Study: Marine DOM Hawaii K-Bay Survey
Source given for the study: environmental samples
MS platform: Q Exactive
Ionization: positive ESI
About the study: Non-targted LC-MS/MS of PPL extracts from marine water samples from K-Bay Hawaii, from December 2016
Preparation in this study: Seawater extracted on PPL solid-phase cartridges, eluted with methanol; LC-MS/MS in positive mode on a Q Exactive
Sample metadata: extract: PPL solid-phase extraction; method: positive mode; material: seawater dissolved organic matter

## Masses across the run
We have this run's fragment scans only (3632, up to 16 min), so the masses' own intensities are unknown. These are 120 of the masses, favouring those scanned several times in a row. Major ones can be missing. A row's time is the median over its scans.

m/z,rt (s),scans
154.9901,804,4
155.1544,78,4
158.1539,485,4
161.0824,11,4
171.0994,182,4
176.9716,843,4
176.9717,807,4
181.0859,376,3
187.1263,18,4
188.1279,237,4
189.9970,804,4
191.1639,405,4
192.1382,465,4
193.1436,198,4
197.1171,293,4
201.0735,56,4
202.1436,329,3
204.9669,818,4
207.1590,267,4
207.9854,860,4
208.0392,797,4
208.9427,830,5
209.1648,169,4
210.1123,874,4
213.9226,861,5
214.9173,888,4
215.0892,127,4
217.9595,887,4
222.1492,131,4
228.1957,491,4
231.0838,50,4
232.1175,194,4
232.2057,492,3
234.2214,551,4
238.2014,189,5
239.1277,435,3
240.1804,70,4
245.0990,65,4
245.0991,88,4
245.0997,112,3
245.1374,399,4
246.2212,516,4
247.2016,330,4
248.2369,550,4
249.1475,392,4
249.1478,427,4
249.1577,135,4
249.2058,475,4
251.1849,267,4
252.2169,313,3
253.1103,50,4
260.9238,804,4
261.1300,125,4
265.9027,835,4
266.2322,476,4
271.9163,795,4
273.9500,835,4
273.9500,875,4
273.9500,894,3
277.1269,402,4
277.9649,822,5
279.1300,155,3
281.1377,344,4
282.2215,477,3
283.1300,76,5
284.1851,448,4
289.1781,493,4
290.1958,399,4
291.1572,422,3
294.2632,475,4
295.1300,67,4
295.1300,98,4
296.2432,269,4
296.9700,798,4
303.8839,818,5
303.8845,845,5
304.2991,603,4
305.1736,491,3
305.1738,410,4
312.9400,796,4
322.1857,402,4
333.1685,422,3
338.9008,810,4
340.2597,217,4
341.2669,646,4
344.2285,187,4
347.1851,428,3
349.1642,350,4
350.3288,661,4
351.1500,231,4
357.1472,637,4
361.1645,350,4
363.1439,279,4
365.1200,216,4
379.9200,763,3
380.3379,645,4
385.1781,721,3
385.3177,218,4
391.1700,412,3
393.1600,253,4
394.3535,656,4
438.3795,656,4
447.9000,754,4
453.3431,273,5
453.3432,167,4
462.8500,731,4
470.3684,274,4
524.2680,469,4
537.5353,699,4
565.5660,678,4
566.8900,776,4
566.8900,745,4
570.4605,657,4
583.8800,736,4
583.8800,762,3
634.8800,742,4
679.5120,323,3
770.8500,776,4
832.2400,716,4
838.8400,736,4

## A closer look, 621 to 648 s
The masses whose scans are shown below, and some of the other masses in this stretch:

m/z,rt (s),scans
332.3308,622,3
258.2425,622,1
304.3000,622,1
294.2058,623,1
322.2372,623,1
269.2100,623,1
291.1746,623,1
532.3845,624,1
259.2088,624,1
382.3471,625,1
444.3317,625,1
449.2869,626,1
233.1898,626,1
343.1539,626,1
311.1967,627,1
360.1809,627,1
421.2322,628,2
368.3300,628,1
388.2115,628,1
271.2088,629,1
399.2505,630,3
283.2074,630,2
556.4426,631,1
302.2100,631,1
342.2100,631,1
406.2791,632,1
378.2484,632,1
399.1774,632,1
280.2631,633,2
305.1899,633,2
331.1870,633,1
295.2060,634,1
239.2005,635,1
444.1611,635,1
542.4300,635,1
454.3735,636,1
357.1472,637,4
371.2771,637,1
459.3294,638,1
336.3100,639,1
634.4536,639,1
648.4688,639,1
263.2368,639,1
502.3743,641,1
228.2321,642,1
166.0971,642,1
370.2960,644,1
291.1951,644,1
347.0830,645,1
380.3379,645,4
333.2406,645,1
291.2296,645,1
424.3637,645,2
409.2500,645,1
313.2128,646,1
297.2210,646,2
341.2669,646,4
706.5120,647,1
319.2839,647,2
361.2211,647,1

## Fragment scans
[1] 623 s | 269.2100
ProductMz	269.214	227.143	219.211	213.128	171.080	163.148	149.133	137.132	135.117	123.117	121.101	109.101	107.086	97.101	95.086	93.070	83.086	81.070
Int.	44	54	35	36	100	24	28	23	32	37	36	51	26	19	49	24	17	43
Ion formula probably C16H29O3+. This scan alone may not settle the call.
Peaks:
81.070 C6H9+
83.086 C6H11+
93.070 C7H9+
95.086 C7H11+
97.101 C7H13+
107.086 C8H11+
109.101 C8H13+
121.101 C9H13+
123.117 C9H15+
135.117 C10H15+
137.132 C10H17+
149.133 C11H17+
163.148 C12H19+
269.214 precursor

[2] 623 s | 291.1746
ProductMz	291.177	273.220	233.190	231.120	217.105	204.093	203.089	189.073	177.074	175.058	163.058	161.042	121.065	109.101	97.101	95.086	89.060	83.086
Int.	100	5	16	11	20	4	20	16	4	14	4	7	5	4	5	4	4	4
Fragments with one fitting formula: 109.101 C8H13+, 97.101 C7H13+, 95.086 C7H11+, 89.060 C4H9O2+, 83.086 C6H11+. No confident formula. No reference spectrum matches.

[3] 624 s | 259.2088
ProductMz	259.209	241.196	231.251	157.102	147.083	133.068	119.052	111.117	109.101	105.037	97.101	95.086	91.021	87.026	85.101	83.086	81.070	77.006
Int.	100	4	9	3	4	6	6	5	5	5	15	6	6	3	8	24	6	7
C15H31OS+; most likely C15H30OS as [M+H]+. No structure assigned.
Peaks:
77.006 C2H5OS+
81.070 C6H9+
83.086 C6H11+
85.101 C6H13+
87.026 C4H7S+
91.021 C3H7OS+
95.086 C7H11+
97.101 C7H13+
105.037 C4H9OS+
109.101 C8H13+
111.117 C8H15+
119.052 C5H11OS+
133.068 C6H13OS+
147.083 C7H15OS+
259.209 precursor

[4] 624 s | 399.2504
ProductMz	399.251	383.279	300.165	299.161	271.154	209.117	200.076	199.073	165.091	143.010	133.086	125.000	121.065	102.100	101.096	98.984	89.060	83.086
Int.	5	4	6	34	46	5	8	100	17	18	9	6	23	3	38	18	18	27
[M+H]+ of C18H39O7P; probably Tri(butoxyethyl)phosphate, CCCCOCCOP(=O)(OCCOCCCC)OCCOCCCC or a near isomer.
Chance of each structure for C18H39O7P [M+H]+:
Tri(butoxyethyl)phosphate, CCCCOCCOP(=O)(OCCOCCCC)OCCOCCCC, p=0.50
none of these, p=0.50
Peaks:
83.086 C6H11+
89.060 C4H9O2+
98.984 H4O4P+
101.096 C6H13O+
121.065 C8H9O+
125.000 C2H6O4P+
133.086 C6H13O3+
143.010 C2H8O5P+
165.091 C10H13O2+
199.073 C6H16O5P+
209.117 C12H17O3+
299.161 C12H28O6P+
399.251 precursor

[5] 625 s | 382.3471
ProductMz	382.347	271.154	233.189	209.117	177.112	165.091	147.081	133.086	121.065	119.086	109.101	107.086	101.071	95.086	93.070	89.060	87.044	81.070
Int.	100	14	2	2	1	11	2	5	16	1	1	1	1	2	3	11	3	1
Fragments with one fitting formula: 119.086 C9H11+, 109.101 C8H13+, 107.086 C8H11+, 101.071 C4H9N2O+, 95.086 C7H11+, 93.070 C7H9+, 89.060 C4H9O2+, 87.044 C4H7O2+, 81.070 C6H9+. No confident formula. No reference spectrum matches.

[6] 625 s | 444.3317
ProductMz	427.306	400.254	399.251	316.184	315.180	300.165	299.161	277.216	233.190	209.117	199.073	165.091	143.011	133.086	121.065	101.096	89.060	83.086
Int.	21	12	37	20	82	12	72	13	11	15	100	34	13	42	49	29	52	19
The ion is C24H46NO6+.
Peaks:
83.086 C6H11+
101.096 C6H13O+
121.065 C8H9O+
165.091 C10H13O2+
209.117 C12H17O3+
233.190 C16H25O+
315.180 C16H27O6+
427.306 C24H43O6+ (NH3 lost)

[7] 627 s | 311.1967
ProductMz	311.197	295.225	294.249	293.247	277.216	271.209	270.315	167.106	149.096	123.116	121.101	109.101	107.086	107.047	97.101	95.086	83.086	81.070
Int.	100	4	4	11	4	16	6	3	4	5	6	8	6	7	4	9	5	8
Fragments with one fitting formula: 123.116 C9H15+, 121.101 C9H13+, 109.101 C8H13+, 107.086 C8H11+, 97.101 C7H13+, 95.086 C7H11+, 83.086 C6H11+, 81.070 C6H9+. No confident formula. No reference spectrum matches.

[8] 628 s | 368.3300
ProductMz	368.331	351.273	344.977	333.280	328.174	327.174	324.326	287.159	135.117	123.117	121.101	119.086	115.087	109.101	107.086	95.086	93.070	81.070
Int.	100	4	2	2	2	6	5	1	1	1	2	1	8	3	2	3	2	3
Fragments with one fitting formula: 135.117 C10H15+, 123.117 C9H15+, 121.101 C9H13+, 119.086 C9H11+, 115.087 C5H11N2O+, 109.101 C8H13+, 107.086 C8H11+, 95.086 C7H11+, 93.070 C7H9+, 81.070 C6H9+. No confident formula. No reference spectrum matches.

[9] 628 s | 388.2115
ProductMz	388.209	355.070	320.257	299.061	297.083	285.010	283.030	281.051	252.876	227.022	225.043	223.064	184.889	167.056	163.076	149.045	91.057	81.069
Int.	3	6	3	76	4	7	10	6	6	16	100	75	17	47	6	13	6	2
Reads as siloxane background ion.

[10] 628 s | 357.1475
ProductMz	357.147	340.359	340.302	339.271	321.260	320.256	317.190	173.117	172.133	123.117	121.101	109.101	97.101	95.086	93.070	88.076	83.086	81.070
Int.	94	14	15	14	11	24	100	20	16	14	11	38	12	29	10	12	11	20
Fragments with one fitting formula: 123.117 C9H15+, 121.101 C9H13+, 109.101 C8H13+, 97.101 C7H13+, 95.086 C7H11+, 93.070 C7H9+, 88.076 C4H10NO+, 83.086 C6H11+, 81.070 C6H9+. No confident formula. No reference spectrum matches.

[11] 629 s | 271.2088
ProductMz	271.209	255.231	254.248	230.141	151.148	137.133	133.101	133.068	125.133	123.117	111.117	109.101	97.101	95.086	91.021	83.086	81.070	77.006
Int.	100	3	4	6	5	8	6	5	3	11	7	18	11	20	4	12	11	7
C16H31OS+; most likely C16H30OS as [M+H]+. No structure assigned.
Peaks:
77.006 C2H5OS+
81.070 C6H9+
83.086 C6H11+
91.021 C3H7OS+
95.086 C7H11+
97.101 C7H13+
109.101 C8H13+
111.117 C8H15+
123.117 C9H15+
125.133 C9H17+
133.068 C6H13OS+
133.101 C10H13+
137.133 C10H17+
151.148 C11H19+
271.209 precursor

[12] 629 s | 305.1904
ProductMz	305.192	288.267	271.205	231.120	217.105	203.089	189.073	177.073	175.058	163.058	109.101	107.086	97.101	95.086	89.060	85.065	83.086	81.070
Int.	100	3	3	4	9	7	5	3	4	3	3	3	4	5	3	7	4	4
Fragments with one fitting formula: 109.101 C8H13+, 107.086 C8H11+, 97.101 C7H13+, 95.086 C7H11+, 89.060 C4H9O2+, 83.086 C6H11+, 81.070 C6H9+. No confident formula. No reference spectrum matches.

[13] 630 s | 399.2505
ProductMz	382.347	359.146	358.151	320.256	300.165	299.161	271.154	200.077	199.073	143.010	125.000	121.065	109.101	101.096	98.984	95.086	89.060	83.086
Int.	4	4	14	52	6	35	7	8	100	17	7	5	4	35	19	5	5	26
[M+H]+ of C18H39O7P, probably Tri(butoxyethyl)phosphate, CCCCOCCOP(=O)(OCCOCCCC)OCCOCCCC. Likely class: Organic phosphoric acids and derivatives.
Chance of each structure for C18H39O7P [M+H]+:
Tri(butoxyethyl)phosphate, CCCCOCCOP(=O)(OCCOCCCC)OCCOCCCC, p=0.90
none of these, p=0.10
Peaks:
83.086 C6H11+
89.060 C4H9O2+
95.086 C7H11+
98.984 H4O4P+
101.096 C6H13O+
121.065 C8H9O+
125.000 C2H6O4P+
143.010 C2H8O5P+
199.073 C6H16O5P+
299.161 C12H28O6P+

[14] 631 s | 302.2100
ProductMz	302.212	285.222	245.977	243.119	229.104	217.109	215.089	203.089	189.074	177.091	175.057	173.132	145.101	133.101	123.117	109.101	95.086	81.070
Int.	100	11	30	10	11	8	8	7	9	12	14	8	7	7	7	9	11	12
Fragments with one fitting formula: 173.132 C13H17+, 145.101 C11H13+, 133.101 C10H13+, 123.117 C9H15+, 109.101 C8H13+, 95.086 C7H11+, 81.070 C6H9+. No confident formula. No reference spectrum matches.

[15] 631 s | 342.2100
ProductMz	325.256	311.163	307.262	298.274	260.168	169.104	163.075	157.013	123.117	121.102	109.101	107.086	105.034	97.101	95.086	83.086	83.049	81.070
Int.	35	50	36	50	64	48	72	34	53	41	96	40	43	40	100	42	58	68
Ion formula probably C18H32NO3S+.
Peaks:
81.070 C6H9+
83.049 C5H7O+
83.086 C6H11+
95.086 C7H11+
97.101 C7H13+
105.034 C7H5O+
107.086 C8H11+
109.101 C8H13+
121.102 C9H13+
123.117 C9H15+
163.075 C10H11O2+
169.104 C10H17S+
260.168 C13H26NO2S+ (C5H6O lost)

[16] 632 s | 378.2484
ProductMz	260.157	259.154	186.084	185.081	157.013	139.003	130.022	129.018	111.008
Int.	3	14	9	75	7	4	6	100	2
Level 2: Tributyl citrate | C18H32O7 | [M+NH4]+ | CCCCOC(=O)CC(O)(CC(=O)OCCCC)C(=O)OCCCC A positional isomer or stereoisomer could give the same spectrum. Compound class: Carboxylic acids and derivatives.
Peaks:
111.008 C5H3O3+
129.018 C5H5O4+
157.013 C6H5O5+
185.081 C9H13O4+
259.154 C13H23O5+

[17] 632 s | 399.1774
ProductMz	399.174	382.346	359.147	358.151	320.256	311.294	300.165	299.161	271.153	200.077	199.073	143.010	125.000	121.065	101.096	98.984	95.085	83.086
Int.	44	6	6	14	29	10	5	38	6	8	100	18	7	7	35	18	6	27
Comes out with scan 16, and the two masses fit one molecule, C18H32O7, as [M+NH4]+ there and [M+K]+ here. Without that clue: Fragments with one fitting formula: 95.085 C7H11+, 83.086 C6H11+. No confident formula. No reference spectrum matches.

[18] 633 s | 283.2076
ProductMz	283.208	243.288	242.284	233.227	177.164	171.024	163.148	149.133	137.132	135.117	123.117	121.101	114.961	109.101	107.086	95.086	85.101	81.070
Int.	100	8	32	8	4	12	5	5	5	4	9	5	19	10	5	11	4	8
Fragments with one fitting formula: 163.148 C12H19+, 149.133 C11H17+, 137.132 C10H17+, 135.117 C10H15+, 123.117 C9H15+, 121.101 C9H13+, 109.101 C8H13+, 107.086 C8H11+, 95.086 C7H11+, 85.101 C6H13+, 81.070 C6H9+. No confident formula. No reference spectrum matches.

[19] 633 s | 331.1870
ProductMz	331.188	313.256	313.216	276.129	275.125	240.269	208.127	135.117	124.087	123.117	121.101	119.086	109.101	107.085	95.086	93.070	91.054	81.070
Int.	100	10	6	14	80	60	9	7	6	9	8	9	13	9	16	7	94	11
Ion formula probably C18H28NaO4+. This scan alone may not settle the call.
Peaks:
81.070 C6H9+
91.054 C7H7+
93.070 C7H9+
95.086 C7H11+
107.085 C8H11+
109.101 C8H13+
119.086 C9H11+
121.101 C9H13+
123.117 C9H15+
135.117 C10H15+
275.125 C14H20NaO4+ (C4H8 lost)
331.188 precursor

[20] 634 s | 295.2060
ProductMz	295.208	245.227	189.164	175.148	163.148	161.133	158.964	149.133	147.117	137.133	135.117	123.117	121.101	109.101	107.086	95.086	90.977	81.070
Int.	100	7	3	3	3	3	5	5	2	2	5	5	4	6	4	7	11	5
Fragments with one fitting formula: 163.148 C12H19+, 161.133 C12H17+, 149.133 C11H17+, 147.117 C11H15+, 137.133 C10H17+, 135.117 C10H15+, 123.117 C9H15+, 121.101 C9H13+, 109.101 C8H13+, 107.086 C8H11+, 95.086 C7H11+, 81.070 C6H9+. No confident formula. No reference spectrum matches.

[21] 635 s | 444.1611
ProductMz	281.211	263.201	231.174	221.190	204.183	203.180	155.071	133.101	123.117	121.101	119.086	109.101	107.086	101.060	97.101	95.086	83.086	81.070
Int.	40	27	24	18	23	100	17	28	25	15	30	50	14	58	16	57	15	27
Fragments with one fitting formula: 133.101 C10H13+, 123.117 C9H15+, 121.101 C9H13+, 119.086 C9H11+, 109.101 C8H13+, 107.086 C8H11+, 97.101 C7H13+, 95.086 C7H11+, 83.086 C6H11+, 81.070 C6H9+. Candidate ion formulas, none certain: C18H26N3O10+ 0.25. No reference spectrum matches.

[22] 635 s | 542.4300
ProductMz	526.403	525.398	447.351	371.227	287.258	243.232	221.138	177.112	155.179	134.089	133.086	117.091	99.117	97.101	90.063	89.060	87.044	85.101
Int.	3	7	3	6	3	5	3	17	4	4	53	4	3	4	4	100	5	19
Tentatively CCCCCCCCCCCOCCOCCOCCOCCOCCOCCOCCOCCO or a related isomer (C27H56O9, [M+NH4]+). Likely class: Organooxygen compounds.
Peaks:
85.101 C6H13+
87.044 C4H7O2+
89.060 C4H9O2+
97.101 C7H13+
117.091 C6H13O2+
133.086 C6H13O3+
177.112 C8H17O4+
243.232 C15H31O2+
371.227 C16H35O9+
525.398 C27H57O9+ (NH3 lost)

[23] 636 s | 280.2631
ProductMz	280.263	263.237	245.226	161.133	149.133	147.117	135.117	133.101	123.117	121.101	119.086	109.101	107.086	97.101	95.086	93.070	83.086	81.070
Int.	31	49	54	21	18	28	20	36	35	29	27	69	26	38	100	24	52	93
Likely the lipid FA 18:2 amide (C18H33NO, [M+H]+).
Peaks:
81.070 C6H9+
83.086 C6H11+
93.070 C7H9+
95.086 C7H11+
97.101 C7H13+
107.086 C8H11+
109.101 C8H13+
119.086 C9H11+
121.101 C9H13+
123.117 C9H15+
133.101 C10H13+
135.117 C10H15+
147.117 C11H15+
149.133 C11H17+
245.226 C18H29+ (H2O + NH3 lost)
263.237 C18H31O+ (NH3 lost)
280.263 precursor

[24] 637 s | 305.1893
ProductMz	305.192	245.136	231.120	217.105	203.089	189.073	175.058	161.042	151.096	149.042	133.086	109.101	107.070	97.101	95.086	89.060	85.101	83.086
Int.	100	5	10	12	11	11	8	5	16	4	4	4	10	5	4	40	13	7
Fragments with one fitting formula: 109.101 C8H13+, 107.070 C4H11O3+, 97.101 C7H13+, 95.086 C7H11+, 89.060 C4H9O2+, 85.101 C6H13+, 83.086 C6H11+. No confident formula. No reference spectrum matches.

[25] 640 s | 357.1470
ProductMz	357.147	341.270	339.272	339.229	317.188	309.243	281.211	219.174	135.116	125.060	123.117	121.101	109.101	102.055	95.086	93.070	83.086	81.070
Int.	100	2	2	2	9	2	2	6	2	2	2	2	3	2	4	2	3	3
Fragments with one fitting formula: 135.116 C10H15+, 123.117 C9H15+, 121.101 C9H13+, 109.101 C8H13+, 102.055 C4H8NO2+, 95.086 C7H11+, 93.070 C7H9+, 83.086 C6H11+, 81.070 C6H9+. No confident formula. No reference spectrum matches.

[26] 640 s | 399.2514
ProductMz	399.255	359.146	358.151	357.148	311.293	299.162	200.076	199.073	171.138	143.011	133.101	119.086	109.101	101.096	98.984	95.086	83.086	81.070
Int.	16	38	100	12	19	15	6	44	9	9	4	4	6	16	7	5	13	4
The ion is C18H40O7P+. Much of the strong signal is not assigned to this ion.

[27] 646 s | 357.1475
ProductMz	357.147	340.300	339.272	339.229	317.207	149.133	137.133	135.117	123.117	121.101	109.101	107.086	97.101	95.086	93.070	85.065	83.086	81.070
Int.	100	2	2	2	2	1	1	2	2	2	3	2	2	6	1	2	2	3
Fragments with one fitting formula: 149.133 C11H17+, 137.133 C10H17+, 135.117 C10H15+, 123.117 C9H15+, 121.101 C9H13+, 109.101 C8H13+, 107.086 C8H11+, 97.101 C7H13+, 95.086 C7H11+, 93.070 C7H9+, 83.086 C6H11+, 81.070 C6H9+. No confident formula. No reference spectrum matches.

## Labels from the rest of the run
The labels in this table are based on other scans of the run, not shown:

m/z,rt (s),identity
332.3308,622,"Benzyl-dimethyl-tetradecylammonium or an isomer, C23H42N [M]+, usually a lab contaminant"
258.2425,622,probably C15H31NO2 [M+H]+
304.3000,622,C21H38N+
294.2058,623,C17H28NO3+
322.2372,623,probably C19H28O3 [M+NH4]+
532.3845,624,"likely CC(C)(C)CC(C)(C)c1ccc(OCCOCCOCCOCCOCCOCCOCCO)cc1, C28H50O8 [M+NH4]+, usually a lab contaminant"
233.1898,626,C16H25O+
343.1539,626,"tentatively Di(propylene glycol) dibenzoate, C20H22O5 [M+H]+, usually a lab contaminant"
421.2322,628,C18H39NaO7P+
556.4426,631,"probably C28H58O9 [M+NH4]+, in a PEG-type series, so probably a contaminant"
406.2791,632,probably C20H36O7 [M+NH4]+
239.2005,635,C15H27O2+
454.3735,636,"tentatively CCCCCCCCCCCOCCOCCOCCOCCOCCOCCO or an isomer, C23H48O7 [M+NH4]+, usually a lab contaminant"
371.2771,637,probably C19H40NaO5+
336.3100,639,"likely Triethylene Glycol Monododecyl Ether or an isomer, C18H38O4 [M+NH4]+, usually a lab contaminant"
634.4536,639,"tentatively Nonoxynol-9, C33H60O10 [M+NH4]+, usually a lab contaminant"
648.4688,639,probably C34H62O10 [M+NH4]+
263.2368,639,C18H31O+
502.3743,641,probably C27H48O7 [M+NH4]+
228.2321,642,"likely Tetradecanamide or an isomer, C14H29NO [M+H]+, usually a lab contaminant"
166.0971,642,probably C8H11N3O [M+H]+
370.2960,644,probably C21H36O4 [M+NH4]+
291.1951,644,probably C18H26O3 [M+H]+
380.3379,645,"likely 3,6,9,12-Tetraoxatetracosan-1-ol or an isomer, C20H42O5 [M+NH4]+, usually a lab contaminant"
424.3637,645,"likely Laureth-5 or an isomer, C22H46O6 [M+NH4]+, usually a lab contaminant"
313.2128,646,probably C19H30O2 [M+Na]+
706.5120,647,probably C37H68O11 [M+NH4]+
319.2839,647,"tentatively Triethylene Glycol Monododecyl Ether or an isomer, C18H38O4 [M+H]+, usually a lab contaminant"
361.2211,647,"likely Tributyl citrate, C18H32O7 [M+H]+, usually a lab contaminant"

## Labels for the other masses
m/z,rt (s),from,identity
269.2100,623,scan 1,tentatively C16H29O3+
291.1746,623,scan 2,unlabelled
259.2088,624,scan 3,probably C15H30OS [M+H]+
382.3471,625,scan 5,unlabelled
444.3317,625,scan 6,C24H46NO6+
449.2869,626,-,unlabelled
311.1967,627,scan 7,unlabelled
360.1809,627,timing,"probably [M+NH4]+ of the molecule that gives 343.1539 (tentatively Di(propylene glycol) dibenzoate), usually a lab contaminant"
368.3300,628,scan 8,unlabelled
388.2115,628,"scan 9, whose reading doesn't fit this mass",unlabelled
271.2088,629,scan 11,probably C16H30OS [M+H]+
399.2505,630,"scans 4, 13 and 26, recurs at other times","likely Tri(butoxyethyl)phosphate or an isomer, C18H39O7P [M+H]+, usually a lab contaminant (perhaps background, or a peak's tail)"
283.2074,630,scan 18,unlabelled
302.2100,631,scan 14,unlabelled
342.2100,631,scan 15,tentatively C18H32NO3S+
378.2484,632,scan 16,"putatively Tributyl citrate, C18H32O7 [M+NH4]+, usually a lab contaminant"
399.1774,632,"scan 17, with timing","probably [M+K]+ of the molecule that gives 378.2484 (putatively Tributyl citrate), usually a lab contaminant"
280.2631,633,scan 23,"likely FA 18:2 amide, C18H33NO [M+H]+"
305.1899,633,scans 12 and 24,unlabelled
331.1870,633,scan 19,tentatively C18H28NaO4+
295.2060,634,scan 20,unlabelled
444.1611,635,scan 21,unlabelled
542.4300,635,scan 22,"tentatively CCCCCCCCCCCOCCOCCOCCOCCOCCOCCOCCOCCO or an isomer, C27H56O9 [M+NH4]+, usually a lab contaminant"
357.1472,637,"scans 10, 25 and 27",unlabelled
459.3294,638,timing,"probably [M+Na]+ of the molecule that gives 454.3735 (tentatively CCCCCCCCCCCOCCOCCOCCOCCOCCOCCO or an isomer), usually a lab contaminant"
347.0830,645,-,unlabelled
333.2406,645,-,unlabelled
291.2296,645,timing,probably [M+H]+ of the molecule that gives 313.2128 (C19H30O2)
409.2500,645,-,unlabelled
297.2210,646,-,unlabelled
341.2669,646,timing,"probably [M+Na]+ of the molecule that gives 319.2839 (tentatively Triethylene Glycol Monododecyl Ether or an isomer), usually a lab contaminant"

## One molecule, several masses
- At 626 s, 2 masses probably come from one molecule, tentatively Di(propylene glycol) dibenzoate (C20H22O5), usually a lab contaminant: 343.1539 [M+H]+ and 360.1809 [M+NH4]+.
- At 632 s, 2 masses probably come from one molecule, putatively Tributyl citrate (C18H32O7), usually a lab contaminant: 378.2484 [M+NH4]+ and 399.1774 [M+K]+.
- At 636 s, 2 masses probably come from one molecule, tentatively CCCCCCCCCCCOCCOCCOCCOCCOCCOCCO or an isomer (C23H48O7), usually a lab contaminant: 454.3735 [M+NH4]+ and 459.3294 [M+Na]+.
- At 646 s, 2 masses probably come from one molecule, C19H30O2: 313.2128 [M+Na]+ and 291.2296 [M+H]+.
- At 647 s, 2 masses probably come from one molecule, tentatively Triethylene Glycol Monododecyl Ether or an isomer (C18H38O4), usually a lab contaminant: 319.2839 [M+H]+ and 341.2669 [M+Na]+.